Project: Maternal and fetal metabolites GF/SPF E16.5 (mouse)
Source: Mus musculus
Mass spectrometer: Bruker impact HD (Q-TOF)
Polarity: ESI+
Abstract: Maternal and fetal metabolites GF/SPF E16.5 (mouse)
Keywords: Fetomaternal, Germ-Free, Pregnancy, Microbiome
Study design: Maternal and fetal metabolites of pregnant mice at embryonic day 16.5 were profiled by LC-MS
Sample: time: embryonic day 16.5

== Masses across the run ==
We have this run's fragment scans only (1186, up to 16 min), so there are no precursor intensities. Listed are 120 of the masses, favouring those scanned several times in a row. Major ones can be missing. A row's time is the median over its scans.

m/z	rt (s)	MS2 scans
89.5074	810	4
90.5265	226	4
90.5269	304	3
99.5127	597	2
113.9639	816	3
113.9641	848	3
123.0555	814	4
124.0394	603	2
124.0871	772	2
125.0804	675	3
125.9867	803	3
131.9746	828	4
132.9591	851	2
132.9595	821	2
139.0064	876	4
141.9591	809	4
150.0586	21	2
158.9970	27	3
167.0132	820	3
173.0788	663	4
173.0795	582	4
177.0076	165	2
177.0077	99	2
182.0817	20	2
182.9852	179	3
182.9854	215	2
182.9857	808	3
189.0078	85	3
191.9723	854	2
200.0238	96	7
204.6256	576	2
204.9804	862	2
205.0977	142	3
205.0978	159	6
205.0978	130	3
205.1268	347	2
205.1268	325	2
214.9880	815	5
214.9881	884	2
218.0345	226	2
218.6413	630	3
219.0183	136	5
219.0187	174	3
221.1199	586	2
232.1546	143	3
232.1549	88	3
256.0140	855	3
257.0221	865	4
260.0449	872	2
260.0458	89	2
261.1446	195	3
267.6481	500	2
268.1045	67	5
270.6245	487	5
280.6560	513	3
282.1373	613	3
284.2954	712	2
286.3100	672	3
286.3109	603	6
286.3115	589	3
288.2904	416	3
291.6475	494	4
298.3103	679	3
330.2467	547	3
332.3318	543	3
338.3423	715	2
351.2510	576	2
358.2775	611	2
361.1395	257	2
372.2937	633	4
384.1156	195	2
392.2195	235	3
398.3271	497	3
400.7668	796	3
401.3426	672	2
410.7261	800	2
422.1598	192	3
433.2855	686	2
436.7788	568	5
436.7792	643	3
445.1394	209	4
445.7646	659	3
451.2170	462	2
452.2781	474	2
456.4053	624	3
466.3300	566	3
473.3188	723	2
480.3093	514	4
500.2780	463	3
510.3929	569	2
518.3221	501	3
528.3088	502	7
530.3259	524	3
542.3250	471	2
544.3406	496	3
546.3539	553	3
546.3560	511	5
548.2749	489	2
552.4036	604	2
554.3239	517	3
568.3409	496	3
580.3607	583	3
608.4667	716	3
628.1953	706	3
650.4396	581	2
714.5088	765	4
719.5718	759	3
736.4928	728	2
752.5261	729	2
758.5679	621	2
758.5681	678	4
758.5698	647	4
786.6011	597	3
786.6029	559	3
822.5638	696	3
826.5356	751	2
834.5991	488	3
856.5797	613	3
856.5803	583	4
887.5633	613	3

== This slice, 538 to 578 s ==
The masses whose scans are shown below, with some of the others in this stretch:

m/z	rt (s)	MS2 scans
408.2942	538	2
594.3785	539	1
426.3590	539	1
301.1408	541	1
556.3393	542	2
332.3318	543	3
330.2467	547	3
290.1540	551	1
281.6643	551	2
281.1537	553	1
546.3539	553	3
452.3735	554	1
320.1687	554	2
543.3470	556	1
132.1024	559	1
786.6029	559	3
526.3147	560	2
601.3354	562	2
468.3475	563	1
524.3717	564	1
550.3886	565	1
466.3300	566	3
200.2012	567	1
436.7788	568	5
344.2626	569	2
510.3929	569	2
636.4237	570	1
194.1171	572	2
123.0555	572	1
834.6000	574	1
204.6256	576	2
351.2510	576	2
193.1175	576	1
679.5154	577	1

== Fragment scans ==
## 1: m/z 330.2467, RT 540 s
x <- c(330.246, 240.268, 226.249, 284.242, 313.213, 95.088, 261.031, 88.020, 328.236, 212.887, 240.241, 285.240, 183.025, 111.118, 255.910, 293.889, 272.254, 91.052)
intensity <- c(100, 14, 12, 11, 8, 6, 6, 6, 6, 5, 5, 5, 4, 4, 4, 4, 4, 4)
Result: Precursor loses CH2O2 to 284.242. Formula: undetermined. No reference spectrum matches.

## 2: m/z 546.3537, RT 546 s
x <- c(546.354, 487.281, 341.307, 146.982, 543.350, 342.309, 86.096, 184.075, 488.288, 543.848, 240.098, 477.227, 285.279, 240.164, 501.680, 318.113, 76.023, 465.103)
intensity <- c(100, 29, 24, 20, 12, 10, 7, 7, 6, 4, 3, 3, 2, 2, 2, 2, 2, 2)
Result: Likely the lipid LPC 18:0 (C26H54NO7P, [M+Na]+).
Peak formulas, by exact mass: 546.354: C26H54NNaO7P+ precursor; 487.281: C23H45NaO7P+ (loss of C3H9N); 341.307: C21H41O3+; 285.279: C18H37O2+; 184.075: C12H10NO+; 146.982: C2H5NaO4P+; 86.096: C5H12N+

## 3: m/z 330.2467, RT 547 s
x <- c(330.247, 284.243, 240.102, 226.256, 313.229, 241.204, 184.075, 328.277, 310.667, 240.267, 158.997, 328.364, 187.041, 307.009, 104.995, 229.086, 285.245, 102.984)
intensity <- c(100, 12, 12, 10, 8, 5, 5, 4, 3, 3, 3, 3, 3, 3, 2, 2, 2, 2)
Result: Precursor loses CH2O2 to 284.243. Formula: undetermined. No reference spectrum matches.

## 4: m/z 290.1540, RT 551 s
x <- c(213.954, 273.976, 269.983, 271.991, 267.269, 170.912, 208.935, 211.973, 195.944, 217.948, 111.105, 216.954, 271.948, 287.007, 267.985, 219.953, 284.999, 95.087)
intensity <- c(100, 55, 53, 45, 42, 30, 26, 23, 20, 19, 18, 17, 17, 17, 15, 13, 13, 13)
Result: Formula: undetermined. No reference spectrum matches.

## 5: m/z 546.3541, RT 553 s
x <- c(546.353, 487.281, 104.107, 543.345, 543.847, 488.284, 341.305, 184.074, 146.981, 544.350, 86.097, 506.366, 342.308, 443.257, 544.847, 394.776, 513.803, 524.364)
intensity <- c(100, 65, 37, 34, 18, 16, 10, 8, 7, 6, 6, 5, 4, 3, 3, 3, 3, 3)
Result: Likely the lipid LPC 18:0 (C26H54NO7P, [M+Na]+).
Peak formulas, by exact mass: 487.281: C23H45NaO7P+ (loss of C3H9N); 341.305: C21H41O3+; 146.981: C2H5NaO4P+; 104.107: C5H14NO+; 86.097: C5H12N+

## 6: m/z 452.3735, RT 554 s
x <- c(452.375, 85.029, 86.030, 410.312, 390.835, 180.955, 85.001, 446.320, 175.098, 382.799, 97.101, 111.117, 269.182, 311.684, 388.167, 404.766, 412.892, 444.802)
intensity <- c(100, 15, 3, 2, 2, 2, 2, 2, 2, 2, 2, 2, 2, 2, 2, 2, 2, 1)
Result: Tentative composition C27H50NO4+.

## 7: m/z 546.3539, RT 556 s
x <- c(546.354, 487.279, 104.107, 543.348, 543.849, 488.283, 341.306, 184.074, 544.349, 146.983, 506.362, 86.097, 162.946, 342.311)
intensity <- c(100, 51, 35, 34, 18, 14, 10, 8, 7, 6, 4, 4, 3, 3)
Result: The ion is C26H54NNaO7P+.

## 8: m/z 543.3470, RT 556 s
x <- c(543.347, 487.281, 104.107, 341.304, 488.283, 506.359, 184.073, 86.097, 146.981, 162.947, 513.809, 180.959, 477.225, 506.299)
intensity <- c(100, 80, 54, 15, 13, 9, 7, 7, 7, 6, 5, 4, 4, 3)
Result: Formula: undetermined. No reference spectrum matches.

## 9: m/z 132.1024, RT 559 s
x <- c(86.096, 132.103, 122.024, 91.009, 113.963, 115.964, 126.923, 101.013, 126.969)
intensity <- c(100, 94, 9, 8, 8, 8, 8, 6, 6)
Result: The ion is C6H14NO2+. A better scan would help confirm this.

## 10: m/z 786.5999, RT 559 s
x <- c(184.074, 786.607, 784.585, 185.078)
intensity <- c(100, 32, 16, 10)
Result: Lipid: PC 36:2 (C44H84NO8P, [M+H]+).
Peak formulas, by exact mass: 786.607: C44H85NO8P+ precursor; 184.074: C5H15NO4P+

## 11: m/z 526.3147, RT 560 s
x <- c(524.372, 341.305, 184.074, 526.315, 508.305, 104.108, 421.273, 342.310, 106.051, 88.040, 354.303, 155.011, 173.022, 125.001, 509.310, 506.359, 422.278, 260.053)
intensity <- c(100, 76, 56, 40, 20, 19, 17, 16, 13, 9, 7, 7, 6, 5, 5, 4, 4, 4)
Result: The ion is C24H49NO9P+. Class: Glycerophospholipids.
Peak formulas, by exact mass: 526.315: C24H49NO9P+ precursor; 508.305: C24H47NO8P+ (loss of H2O); 421.273: C21H42O6P+; 341.305: C21H41O3+; 260.053: C6H15NO8P+; 184.074: C5H15NO4P+; 173.022: C3H10O6P+; 155.011: C3H8O5P+; 125.001: C2H6O4P+; 106.051: C3H8NO3+; 104.108: C5H14NO+; 88.040: C3H6NO2+

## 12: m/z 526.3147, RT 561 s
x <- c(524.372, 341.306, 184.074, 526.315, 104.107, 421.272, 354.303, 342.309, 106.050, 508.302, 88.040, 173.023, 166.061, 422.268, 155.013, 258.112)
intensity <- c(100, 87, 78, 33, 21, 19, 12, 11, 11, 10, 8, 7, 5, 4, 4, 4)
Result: The ion is C24H49NO9P+. Class: Glycerophospholipids.
Peak formulas, by exact mass: 526.315: C24H49NO9P+ precursor; 422.268: C20H41NO6P+; 421.272: C21H42O6P+; 354.303: C21H40NO3+; 341.306: C21H41O3+; 258.112: C8H21NO6P+; 184.074: C5H15NO4P+; 106.050: C3H8NO3+; 104.107: C5H14NO+; 88.040: C3H6NO2+

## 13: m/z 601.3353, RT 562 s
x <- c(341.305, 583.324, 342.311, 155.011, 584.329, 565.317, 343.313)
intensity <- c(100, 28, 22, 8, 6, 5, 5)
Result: Lipid LPI 18:0 (C27H53O12P, [M+H]+); chains and positions are not fixed.
Peak formulas, by exact mass: 583.324: C27H52O11P+ (loss of H2O); 565.317: C27H50O10P+ (loss of 2 H2O); 341.305: C21H41O3+; 155.011: C3H8O5P+

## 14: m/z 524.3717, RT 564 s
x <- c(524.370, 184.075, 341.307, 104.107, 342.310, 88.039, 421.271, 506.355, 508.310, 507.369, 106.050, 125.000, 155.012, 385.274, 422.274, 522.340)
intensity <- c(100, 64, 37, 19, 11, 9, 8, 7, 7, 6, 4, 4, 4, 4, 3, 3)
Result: Lipid: LPC 18:0 (C26H54NO7P, [M+H]+).
Peak formulas, by exact mass: 524.370: C26H55NO7P+ precursor; 385.274: C18H42O6P+; 341.307: C21H41O3+; 184.075: C5H15NO4P+; 125.000: C2H6O4P+; 106.050: C3H8NO3+; 104.107: C5H14NO+; 88.039: C3H6NO2+

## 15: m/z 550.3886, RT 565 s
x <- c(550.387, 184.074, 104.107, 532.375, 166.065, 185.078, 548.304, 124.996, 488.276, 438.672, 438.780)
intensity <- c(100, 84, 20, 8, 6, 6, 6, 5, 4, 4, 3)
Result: Fragments are those of a lysophosphatidylcholine. Mass fits LPC 20:1, C28H56NO7P, as [M+H]+.
Peak formulas, by exact mass: 550.387: C28H57NO7P+ precursor; 184.074: C5H15NO4P+; 166.065: C12H8N+; 104.107: C5H14NO+

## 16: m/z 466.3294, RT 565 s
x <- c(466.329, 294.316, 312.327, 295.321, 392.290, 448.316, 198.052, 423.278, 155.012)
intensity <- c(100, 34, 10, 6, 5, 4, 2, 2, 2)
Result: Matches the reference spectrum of LPE O-18:1: C23H48NO6P, ion [M+H]+. The chain is known only by its carbons and double bonds. (ether lysophosphatidylethanolamine).
Peak formulas, by exact mass: 466.329: C23H49NO6P+ precursor; 312.327: C20H42NO+; 294.316: C20H40N+; 198.052: C5H13NO5P+

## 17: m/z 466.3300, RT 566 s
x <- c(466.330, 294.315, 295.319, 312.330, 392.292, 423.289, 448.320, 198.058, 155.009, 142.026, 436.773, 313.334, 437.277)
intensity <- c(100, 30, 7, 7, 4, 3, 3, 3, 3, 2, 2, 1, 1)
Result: The ion is C23H49NO6P+. A better scan would help confirm this.

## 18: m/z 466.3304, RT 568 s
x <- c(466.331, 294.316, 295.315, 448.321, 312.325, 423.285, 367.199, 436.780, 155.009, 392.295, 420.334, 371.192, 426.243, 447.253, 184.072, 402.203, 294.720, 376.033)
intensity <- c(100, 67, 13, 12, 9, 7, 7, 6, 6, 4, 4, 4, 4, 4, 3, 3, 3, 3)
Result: A weak lead: LPE O-18:1, C23H48NO6P, [M+H]+.
Peak formulas, by exact mass: 466.331: C23H49NO6P+ precursor; 448.321: C23H47NO5P+ (loss of H2O); 392.295: C20H43NO4P+ (loss of C3H6O2); 294.316: C20H40N+

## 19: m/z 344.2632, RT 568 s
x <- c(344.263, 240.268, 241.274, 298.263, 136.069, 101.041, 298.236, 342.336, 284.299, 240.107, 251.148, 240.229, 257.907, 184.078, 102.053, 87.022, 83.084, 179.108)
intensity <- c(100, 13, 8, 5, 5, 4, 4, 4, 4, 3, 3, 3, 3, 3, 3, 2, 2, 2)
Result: Formula: undetermined. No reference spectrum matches.

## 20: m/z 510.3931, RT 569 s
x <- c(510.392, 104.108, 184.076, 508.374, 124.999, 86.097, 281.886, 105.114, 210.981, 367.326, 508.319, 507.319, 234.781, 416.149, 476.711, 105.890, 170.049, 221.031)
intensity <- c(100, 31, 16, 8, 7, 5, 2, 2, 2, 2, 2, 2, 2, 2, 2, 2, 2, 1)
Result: A weak lead: LPC O-18:0, C26H56NO6P, [M+H]+.
Peak formulas, by exact mass: 510.392: C26H57NO6P+ precursor; 124.999: C2H6O4P+; 104.108: C5H14NO+; 86.097: C5H12N+

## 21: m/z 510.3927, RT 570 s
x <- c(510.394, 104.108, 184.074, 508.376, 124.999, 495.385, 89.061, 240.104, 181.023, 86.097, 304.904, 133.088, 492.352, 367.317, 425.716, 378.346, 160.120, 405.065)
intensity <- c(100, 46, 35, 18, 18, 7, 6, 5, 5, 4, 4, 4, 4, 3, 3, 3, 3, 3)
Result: A weak lead: LPC O-18:0, C26H56NO6P, [M+H]+.
Peak formulas, by exact mass: 510.394: C26H57NO6P+ precursor; 184.074: C5H15NO4P+; 104.108: C5H14NO+; 86.097: C5H12N+

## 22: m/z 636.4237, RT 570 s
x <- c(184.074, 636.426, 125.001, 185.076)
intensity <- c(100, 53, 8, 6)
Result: C32H63NO9P+; most likely C32H62NO9P as [M+H]+. No structure assigned. Class: Glycerophospholipids.
Peak formulas, by exact mass: 636.426: C32H63NO9P+ precursor; 184.074: C5H15NO4P+

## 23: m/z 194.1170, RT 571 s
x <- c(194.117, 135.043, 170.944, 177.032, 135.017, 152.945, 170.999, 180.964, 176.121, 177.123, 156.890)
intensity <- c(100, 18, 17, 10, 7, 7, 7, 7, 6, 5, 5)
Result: Tentative composition C11H16NO2+. A better scan would help confirm this.

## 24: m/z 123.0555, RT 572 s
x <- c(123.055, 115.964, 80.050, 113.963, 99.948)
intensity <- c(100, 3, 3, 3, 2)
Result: Tentative composition C6H7N2O+. A better scan would help confirm this.

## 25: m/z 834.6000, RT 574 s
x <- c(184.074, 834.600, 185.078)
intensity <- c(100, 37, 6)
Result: Lipid PC 40:6 (C48H84NO8P, [M+H]+); chains and positions are not fixed.
Peak formulas, by exact mass: 834.600: C48H85NO8P+ precursor; 184.074: C5H15NO4P+

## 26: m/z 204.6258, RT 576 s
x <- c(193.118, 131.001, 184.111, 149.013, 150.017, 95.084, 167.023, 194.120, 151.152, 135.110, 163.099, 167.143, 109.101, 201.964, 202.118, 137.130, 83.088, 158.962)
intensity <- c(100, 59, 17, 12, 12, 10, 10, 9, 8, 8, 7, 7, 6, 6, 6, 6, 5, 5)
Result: Formula: undetermined. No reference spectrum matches.

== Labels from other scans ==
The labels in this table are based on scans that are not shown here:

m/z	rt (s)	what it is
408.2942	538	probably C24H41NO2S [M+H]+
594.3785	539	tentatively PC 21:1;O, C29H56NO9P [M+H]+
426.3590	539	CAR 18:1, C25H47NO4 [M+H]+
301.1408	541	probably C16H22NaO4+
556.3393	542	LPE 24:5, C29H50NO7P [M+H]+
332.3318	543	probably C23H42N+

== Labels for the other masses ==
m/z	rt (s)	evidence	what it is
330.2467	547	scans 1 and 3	unassigned
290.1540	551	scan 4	unassigned
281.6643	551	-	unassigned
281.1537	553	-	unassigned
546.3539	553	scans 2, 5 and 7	likely LPC 18:0, C26H54NO7P [M+Na]+
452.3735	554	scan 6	tentatively C27H50NO4+
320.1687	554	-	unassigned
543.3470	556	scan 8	unassigned
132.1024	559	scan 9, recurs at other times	probably C6H14NO2+ (perhaps background, or a peak's tail)
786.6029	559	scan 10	PC 36:2, C44H84NO8P [M+H]+
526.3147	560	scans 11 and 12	C24H49NO9P+
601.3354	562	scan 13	LPI 18:0, C27H53O12P [M+H]+
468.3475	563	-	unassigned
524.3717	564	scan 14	LPC 18:0, C26H54NO7P [M+H]+
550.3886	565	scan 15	LPC 20:1, C28H56NO7P [M+H]+
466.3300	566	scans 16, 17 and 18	putatively LPE O-18:1, C23H48NO6P [M+H]+
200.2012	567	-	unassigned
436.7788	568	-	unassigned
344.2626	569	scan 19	unassigned
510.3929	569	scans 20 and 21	tentatively LPC O-18:0, C26H56NO6P [M+H]+
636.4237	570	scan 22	probably C32H62NO9P [M+H]+
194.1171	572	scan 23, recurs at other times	tentatively C11H16NO2+ (perhaps background, or a peak's tail)
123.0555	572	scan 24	tentatively C6H7N2O+
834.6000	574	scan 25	PC 40:6, C48H84NO8P [M+H]+
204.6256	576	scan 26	unassigned
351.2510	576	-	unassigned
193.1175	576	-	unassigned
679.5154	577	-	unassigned